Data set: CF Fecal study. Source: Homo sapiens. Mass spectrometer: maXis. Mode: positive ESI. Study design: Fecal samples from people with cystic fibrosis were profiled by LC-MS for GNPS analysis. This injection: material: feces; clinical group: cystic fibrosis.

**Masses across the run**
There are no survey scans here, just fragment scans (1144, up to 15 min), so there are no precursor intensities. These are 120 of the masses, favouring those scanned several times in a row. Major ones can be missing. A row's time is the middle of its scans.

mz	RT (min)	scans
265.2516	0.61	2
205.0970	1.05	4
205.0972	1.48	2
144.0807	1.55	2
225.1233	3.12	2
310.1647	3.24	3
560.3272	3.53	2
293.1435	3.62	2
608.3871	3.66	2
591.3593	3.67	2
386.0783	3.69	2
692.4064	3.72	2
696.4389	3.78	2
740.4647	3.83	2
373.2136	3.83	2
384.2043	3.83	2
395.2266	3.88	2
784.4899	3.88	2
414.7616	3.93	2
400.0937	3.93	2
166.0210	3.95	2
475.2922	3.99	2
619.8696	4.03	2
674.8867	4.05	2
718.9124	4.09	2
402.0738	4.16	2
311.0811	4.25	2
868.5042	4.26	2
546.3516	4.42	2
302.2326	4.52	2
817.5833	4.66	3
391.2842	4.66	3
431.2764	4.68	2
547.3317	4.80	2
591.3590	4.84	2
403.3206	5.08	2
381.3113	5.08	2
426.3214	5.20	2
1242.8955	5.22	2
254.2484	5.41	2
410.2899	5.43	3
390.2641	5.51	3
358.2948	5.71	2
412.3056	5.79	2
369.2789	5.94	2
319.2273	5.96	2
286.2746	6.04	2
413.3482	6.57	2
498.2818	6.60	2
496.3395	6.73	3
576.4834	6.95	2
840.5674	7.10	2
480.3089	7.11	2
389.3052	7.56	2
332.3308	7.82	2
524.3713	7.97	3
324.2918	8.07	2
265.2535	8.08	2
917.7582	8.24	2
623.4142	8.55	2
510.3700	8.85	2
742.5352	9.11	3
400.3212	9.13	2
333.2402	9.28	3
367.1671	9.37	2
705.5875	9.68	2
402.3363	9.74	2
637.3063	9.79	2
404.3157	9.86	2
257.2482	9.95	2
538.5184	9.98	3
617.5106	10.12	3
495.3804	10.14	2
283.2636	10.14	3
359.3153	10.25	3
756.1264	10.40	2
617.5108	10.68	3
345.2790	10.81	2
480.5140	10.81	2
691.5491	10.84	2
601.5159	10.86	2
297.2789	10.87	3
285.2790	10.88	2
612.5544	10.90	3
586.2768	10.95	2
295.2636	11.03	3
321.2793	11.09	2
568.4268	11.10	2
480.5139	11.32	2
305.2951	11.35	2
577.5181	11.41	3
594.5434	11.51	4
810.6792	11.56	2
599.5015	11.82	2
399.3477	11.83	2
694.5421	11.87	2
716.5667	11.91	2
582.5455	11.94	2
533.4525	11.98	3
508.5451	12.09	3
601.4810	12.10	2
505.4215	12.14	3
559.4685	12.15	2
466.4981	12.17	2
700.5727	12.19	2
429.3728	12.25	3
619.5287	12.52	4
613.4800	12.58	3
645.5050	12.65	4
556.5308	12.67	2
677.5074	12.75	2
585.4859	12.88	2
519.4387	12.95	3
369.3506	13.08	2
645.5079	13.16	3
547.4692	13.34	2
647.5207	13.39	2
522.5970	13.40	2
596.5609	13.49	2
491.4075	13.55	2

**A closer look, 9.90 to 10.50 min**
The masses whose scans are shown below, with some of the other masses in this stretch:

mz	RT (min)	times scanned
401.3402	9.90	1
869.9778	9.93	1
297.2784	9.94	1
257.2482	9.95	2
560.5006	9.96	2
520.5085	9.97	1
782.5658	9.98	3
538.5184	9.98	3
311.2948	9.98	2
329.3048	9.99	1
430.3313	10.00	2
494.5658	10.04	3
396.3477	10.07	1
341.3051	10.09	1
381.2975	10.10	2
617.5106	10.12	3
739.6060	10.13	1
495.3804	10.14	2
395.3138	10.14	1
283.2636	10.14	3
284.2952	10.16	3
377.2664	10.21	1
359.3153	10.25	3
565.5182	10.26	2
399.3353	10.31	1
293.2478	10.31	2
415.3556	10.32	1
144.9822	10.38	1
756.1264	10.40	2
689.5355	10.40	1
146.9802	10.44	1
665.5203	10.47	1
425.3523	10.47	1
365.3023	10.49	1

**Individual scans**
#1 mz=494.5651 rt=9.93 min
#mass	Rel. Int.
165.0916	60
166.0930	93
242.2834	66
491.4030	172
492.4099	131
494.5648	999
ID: Best ion formula, uncertain: C34H72N+.

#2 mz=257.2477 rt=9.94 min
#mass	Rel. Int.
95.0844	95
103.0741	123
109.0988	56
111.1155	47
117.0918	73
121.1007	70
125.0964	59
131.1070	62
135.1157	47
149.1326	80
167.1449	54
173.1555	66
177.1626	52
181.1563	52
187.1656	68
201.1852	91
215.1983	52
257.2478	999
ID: Composition C16H33O2+; not identified further. This scan alone may not settle the call.

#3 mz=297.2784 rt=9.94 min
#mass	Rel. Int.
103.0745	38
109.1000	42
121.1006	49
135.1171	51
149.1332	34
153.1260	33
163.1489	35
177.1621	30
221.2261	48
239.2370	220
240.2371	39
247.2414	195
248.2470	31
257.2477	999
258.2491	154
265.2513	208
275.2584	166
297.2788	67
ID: A weak lead: FA 18:1 methyl ester, C19H36O2, [M+H]+.
Peak assignments: 297.2788: C19H37O2+ precursor | 265.2513: C18H33O+ | 257.2477: C16H33O2+ | 247.2414: C18H31+ | 239.2370: C16H31O+ | 221.2261: C16H29+ | 135.1171: C10H15+ | 121.1006: C9H13+ | 109.1000: C8H13+

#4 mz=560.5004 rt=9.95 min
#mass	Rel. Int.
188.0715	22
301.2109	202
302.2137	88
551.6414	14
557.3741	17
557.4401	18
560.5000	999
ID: Composition C34H67NNaO3+; not identified further. Another ion of the same compound would help confirm this.

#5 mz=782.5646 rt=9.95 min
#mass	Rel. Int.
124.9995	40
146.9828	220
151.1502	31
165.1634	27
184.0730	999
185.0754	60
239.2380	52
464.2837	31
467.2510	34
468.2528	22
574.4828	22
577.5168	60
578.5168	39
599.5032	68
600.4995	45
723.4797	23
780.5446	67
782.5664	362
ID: Composition C42H82NNaO8P+; not identified further. Class: Glycerophospholipids.
Peak assignments: 782.5664: C42H82NNaO8P+ precursor | 239.2380: C16H31O+ | 146.9828: C2H5NaO4P+

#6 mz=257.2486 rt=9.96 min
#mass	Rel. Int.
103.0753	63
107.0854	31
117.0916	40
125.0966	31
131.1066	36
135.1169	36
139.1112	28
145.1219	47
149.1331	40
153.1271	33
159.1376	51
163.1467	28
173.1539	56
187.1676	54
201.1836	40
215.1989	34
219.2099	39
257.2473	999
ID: Best ion formula, uncertain: C16H33O2+.
Peak assignments: 257.2473: C16H33O2+ precursor | 215.1989: C13H27O2+ | 201.1836: C12H25O2+ | 173.1539: C10H21O2+ | 159.1376: C9H19O2+ | 145.1219: C8H17O2+ | 139.1112: C9H15O+ | 135.1169: C10H15+ | 131.1066: C7H15O2+ | 125.0966: C8H13O+ | 117.0916: C6H13O2+ | 107.0854: C8H11+ | 103.0753: C5H11O2+

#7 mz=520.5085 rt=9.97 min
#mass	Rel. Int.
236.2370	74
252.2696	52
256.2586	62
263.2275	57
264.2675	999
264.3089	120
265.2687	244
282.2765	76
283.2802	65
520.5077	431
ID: Composition C34H66NO2+; not identified further. Class: Sphingolipids.
Peak assignments: 520.5077: C34H66NO2+ precursor | 264.2675: C18H34N+ | 252.2696: C17H34N+ | 236.2370: C16H30N+

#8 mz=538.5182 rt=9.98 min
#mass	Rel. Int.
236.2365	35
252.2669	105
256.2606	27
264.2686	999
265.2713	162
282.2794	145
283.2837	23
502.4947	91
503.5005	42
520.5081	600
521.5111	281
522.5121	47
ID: The fragments point to ceramide: Cer 18:1;O2/16:0, C34H67NO3, [M+H]+. Double-bond positions are not determined.
Peak assignments: 520.5081: C34H66NO2+ | 502.4947: C34H64NO+ | 282.2794: C18H36NO+ | 264.2686: C18H34N+ | 252.2669: C17H34N+

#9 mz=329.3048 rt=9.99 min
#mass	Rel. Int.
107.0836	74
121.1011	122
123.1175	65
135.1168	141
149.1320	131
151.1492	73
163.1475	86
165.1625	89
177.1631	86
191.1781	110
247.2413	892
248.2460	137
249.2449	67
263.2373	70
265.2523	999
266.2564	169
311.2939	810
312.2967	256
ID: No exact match. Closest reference: Methyl 12-hydroxyoctadecanoate, CCCCCCC(O)CCCCCCCCCCC(=O)OC ([M+H]+ 315.2894), shifted by +14.0157 (+CH2). So [M+H]+ of C20H40O3. Most simply one more CH2 (methylated form or homolog), position undetermined. Treat the relationship as a lead only.
Peak assignments: 311.2939: C20H39O2+ | 265.2523: C18H33O+ | 247.2413: C18H31+ | 177.1631: C13H21+ | 165.1625: C12H21+ | 163.1475: C12H19+ | 151.1492: C11H19+ | 149.1320: C11H17+ | 135.1168: C10H15+ | 123.1175: C9H15+ | 121.1011: C9H13+

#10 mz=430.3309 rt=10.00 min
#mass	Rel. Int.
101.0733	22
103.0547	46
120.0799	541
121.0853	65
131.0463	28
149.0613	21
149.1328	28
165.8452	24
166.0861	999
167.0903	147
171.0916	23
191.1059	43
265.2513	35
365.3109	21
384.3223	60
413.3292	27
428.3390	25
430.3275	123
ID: A weak lead: FA 18:1 amide of phenylalanine, C27H43NO3, [M+H]+.
Peak assignments: 430.3275: C27H44NO3+ precursor | 191.1059: C12H15O2+ | 166.0861: C9H12NO2+ | 120.0799: C8H10N+ | 103.0547: C8H7+

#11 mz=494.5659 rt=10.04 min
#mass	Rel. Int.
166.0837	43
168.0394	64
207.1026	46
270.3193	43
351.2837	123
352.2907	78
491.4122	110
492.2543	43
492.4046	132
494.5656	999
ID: Best ion formula, uncertain: C34H72N+. This scan alone may not settle the call.

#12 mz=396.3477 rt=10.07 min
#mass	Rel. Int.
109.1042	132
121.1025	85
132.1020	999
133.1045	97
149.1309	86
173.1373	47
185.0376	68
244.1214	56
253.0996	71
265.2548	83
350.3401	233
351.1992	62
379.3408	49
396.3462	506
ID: Best ion formula, uncertain: C24H46NO3+. This scan alone may not settle the call.
Peak assignments: 396.3462: C24H46NO3+ precursor | 350.3401: C23H44NO+ | 132.1020: C6H14NO2+

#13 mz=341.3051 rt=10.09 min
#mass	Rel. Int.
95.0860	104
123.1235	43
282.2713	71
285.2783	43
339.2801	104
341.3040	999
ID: Best ion formula, uncertain: C21H41O3+.

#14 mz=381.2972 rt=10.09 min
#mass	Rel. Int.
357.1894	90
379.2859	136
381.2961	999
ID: Best ion formula, uncertain: C21H42NaO4+. This scan alone may not settle the call.

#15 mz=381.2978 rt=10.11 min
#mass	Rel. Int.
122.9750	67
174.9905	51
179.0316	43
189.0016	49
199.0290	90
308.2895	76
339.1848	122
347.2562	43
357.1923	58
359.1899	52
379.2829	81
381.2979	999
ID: Best ion formula, uncertain: C21H42NaO4+. This scan alone may not settle the call.

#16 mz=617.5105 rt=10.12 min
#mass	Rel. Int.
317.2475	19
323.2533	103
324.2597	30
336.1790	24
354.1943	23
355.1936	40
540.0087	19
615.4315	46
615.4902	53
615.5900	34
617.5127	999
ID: Best ion formula, uncertain: C37H70NaO5+. This scan alone may not settle the call.

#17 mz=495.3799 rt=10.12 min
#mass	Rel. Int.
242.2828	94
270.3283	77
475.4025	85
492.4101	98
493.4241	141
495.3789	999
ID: Composition C31H52NaO3+; not identified further. Another ion of the same compound would help confirm this.

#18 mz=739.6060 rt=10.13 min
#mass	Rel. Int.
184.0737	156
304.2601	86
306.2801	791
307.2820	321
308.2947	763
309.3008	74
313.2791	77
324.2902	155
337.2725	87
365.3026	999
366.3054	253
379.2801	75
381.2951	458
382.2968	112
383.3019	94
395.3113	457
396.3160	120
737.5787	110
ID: Best ion formula, uncertain: C42H84NaO8+. This scan alone may not settle the call. Much of the strong signal is not assigned to this ion.

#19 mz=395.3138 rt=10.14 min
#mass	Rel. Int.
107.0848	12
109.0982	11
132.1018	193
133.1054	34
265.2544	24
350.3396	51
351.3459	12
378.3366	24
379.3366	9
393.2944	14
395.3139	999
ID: Composition C22H44NaO4+; not identified further. Another ion of the same compound would help confirm this.

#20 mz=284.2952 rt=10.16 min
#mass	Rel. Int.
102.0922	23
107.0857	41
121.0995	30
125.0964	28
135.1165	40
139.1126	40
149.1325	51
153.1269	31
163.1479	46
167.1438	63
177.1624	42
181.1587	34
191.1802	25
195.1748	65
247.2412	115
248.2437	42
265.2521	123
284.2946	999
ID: Ion C18H38NO+, likely [M+H]+ of C18H37NO; structure open.

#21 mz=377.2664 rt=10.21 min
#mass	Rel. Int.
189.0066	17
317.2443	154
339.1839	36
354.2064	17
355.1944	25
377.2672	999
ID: [M+Na]+ of C21H38O4; a weak lead is Methyl acetyl ricinoleate, CCCCCCC(CC=CCCCCCCCC(=O)OC)OC(C)=O or something close to it. Class: Fatty Acyls.
Peak assignments: 377.2672: C21H38NaO4+ precursor | 317.2443: C19H34NaO2+

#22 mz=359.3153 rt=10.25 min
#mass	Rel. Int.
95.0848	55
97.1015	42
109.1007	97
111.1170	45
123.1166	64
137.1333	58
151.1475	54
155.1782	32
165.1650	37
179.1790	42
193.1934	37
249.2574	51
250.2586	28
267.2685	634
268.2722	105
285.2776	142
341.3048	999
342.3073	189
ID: Probably MG 18:0, C21H42O4, as [M+H]+.
Peak assignments: 341.3048: C21H41O3+ | 285.2776: C18H37O2+ | 267.2685: C18H35O+ | 249.2574: C18H33+ | 179.1790: C13H23+ | 151.1475: C11H19+ | 137.1333: C10H17+ | 123.1166: C9H15+ | 111.1170: C8H15+ | 109.1007: C8H13+ | 97.1015: C7H13+ | 95.0848: C7H11+

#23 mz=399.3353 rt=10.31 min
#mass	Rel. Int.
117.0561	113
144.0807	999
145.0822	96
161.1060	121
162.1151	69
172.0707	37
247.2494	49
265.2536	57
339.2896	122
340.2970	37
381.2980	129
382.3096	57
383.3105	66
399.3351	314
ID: [M+H]+ of C26H42N2O; a weak lead is N-Palmitoyltryptamine, CCCCCCCCCCCCCCCC(=O)NCCc1c[nH]c2ccccc12 or something close to it. Class: Indoles and derivatives.
Peak assignments: 399.3351: C26H43N2O+ precursor | 382.3096: C26H40NO+ | 339.2896: C24H37N+• | 265.2536: C18H33O+ | 144.0807: C10H10N+ | 117.0561: C8H7N+•

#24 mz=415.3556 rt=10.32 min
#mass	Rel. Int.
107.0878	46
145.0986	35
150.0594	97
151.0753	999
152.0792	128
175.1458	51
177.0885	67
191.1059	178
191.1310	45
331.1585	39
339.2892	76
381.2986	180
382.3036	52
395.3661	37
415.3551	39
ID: Best ion formula, uncertain: C28H47O2+. This scan alone may not settle the call.
Peak assignments: 415.3551: C28H47O2+ precursor | 191.1059: C12H15O2+ | 151.0753: C9H11O2+
Ranked candidates for C28H46O2 [M+H]+: 0.08 CC(C)=CCCC(C)CCCC(C)CCCC1(C)CCc2cc(O)c(C)c(C)c2O1 | 0.07 CC(=CCCC(C)CCCC1(C)CCc2cc(O)c(C)c(C)c2O1)CCCC(C)C | 0.07 CC(=CCCC1(C)CCc2cc(O)c(C)c(C)c2O1)CCCC(C)CCCC(C)C | 0.04 CC(=CCCC(C)CCCC1(C)CCc2c(C)c(O)cc(C)c2O1)CCCC(C)C | 0.03 CC(=CCC1=C(C)C(=O)C(C)=CC1=O)CCCC(C)CCCC(C)CCCC(C)C | 0.71 other

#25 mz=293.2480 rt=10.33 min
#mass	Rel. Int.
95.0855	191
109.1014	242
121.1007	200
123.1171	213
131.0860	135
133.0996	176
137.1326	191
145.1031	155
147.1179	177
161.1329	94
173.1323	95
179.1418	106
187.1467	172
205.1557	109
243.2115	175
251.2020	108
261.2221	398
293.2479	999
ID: A weak lead: FA 18:3 methyl ester, C19H32O2, [M+H]+.
Peak assignments: 293.2479: C19H33O2+ precursor | 261.2221: C18H29O+ | 251.2020: C16H27O2+ | 243.2115: C18H27+ | 179.1418: C12H19O+ | 161.1329: C12H17+ | 147.1179: C11H15+ | 137.1326: C10H17+ | 131.0860: C10H11+ | 123.1171: C9H15+ | 121.1007: C9H13+ | 109.1014: C8H13+ | 95.0855: C7H11+

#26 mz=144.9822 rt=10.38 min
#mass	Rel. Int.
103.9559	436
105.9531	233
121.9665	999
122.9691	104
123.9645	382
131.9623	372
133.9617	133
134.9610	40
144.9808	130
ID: Reads as inorganic or metal-containing ion.

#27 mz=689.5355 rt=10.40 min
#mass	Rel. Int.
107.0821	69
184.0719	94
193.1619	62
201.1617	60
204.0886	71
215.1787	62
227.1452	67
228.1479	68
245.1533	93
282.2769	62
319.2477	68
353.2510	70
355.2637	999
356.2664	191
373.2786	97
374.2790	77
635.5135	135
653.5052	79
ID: Ion C42H73O7+, likely [M+H]+ of C42H72O7; structure open.
Peak assignments: 355.2637: C24H35O2+ | 353.2510: C17H37O7+ | 319.2477: C17H35O5+ | 245.1533: C16H21O2+ | 215.1787: C16H23+

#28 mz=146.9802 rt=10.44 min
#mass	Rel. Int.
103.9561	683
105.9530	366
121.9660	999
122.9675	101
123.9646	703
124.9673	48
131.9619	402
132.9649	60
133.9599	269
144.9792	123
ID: Reads as inorganic or metal-containing ion.

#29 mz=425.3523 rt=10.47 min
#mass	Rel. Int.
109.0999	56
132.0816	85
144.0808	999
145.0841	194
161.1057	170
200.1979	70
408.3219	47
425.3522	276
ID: Tentative formulas, best first: C28H45N2O+ 0.91. If right, neutral C28H44N2O, [M+H]+. Under C28H45N2O+: peaks explained: 144.0808 C10H10N+, 132.0816 C9H10N+. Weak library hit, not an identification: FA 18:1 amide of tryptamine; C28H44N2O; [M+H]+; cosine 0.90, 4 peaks.

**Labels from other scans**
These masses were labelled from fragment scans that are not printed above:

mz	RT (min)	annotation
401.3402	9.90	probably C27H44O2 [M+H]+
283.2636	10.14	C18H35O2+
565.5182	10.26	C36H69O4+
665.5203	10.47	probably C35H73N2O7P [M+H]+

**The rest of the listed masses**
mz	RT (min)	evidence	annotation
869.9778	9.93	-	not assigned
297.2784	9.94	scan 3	tentatively FA 18:1 methyl ester, C19H36O2 [M+H]+
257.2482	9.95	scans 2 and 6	probably C16H33O2+
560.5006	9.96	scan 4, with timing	probably [M+Na]+ of the molecule that gives 538.5184 (Cer 18:1;O2/16:0)
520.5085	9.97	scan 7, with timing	probably [M+H-H2O]+ of the molecule that gives 538.5184 (Cer 18:1;O2/16:0)
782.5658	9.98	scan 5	C42H82NNaO8P+
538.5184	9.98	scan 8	Cer 18:1;O2/16:0, C34H67NO3 [M+H]+
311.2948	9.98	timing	probably [M+H-H2O]+ of the molecule that gives 329.3048 (C20H40O3)
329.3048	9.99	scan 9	probably C20H40O3 [M+H]+
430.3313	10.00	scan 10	tentatively FA 18:1 amide of phenylalanine, C27H43NO3 [M+H]+
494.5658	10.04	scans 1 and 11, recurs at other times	tentatively C34H72N+ (perhaps background, or a peak's tail)
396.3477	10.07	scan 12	tentatively C24H46NO3+
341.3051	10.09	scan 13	tentatively C21H41O3+
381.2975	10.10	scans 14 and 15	tentatively C21H42NaO4+
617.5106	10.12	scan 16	tentatively C37H70NaO5+
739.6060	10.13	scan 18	tentatively C42H84NaO8+ (the spectrum may be mixed)
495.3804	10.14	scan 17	probably C31H52NaO3+
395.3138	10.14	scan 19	probably C22H44NaO4+
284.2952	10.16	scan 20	probably C18H37NO [M+H]+
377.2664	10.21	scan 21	tentatively Methyl acetyl ricinoleate or an isomer, C21H38O4 [M+Na]+
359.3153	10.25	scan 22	likely MG 18:0, C21H42O4 [M+H]+
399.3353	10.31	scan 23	tentatively N-Palmitoyltryptamine or an isomer, C26H42N2O [M+H]+
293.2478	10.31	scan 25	tentatively FA 18:3 methyl ester, C19H32O2 [M+H]+
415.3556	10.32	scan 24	tentatively C28H47O2+
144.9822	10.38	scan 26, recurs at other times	probably an inorganic or metal-containing ion (perhaps background, or a peak's tail)
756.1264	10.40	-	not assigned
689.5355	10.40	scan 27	probably C42H72O7 [M+H]+
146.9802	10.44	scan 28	probably an inorganic or metal-containing ion
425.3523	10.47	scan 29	not assigned
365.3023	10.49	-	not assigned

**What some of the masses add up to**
- At 9.98 min, 3 masses probably come from one molecule, Cer 18:1;O2/16:0 (C34H67NO3): 538.5184 [M+H]+, 560.5006 [M+Na]+ and 520.5085 [M+H-H2O]+.
- At 9.99 min, 2 masses probably come from one molecule, C20H40O3: 329.3048 [M+H]+ and 311.2948 [M+H-H2O]+.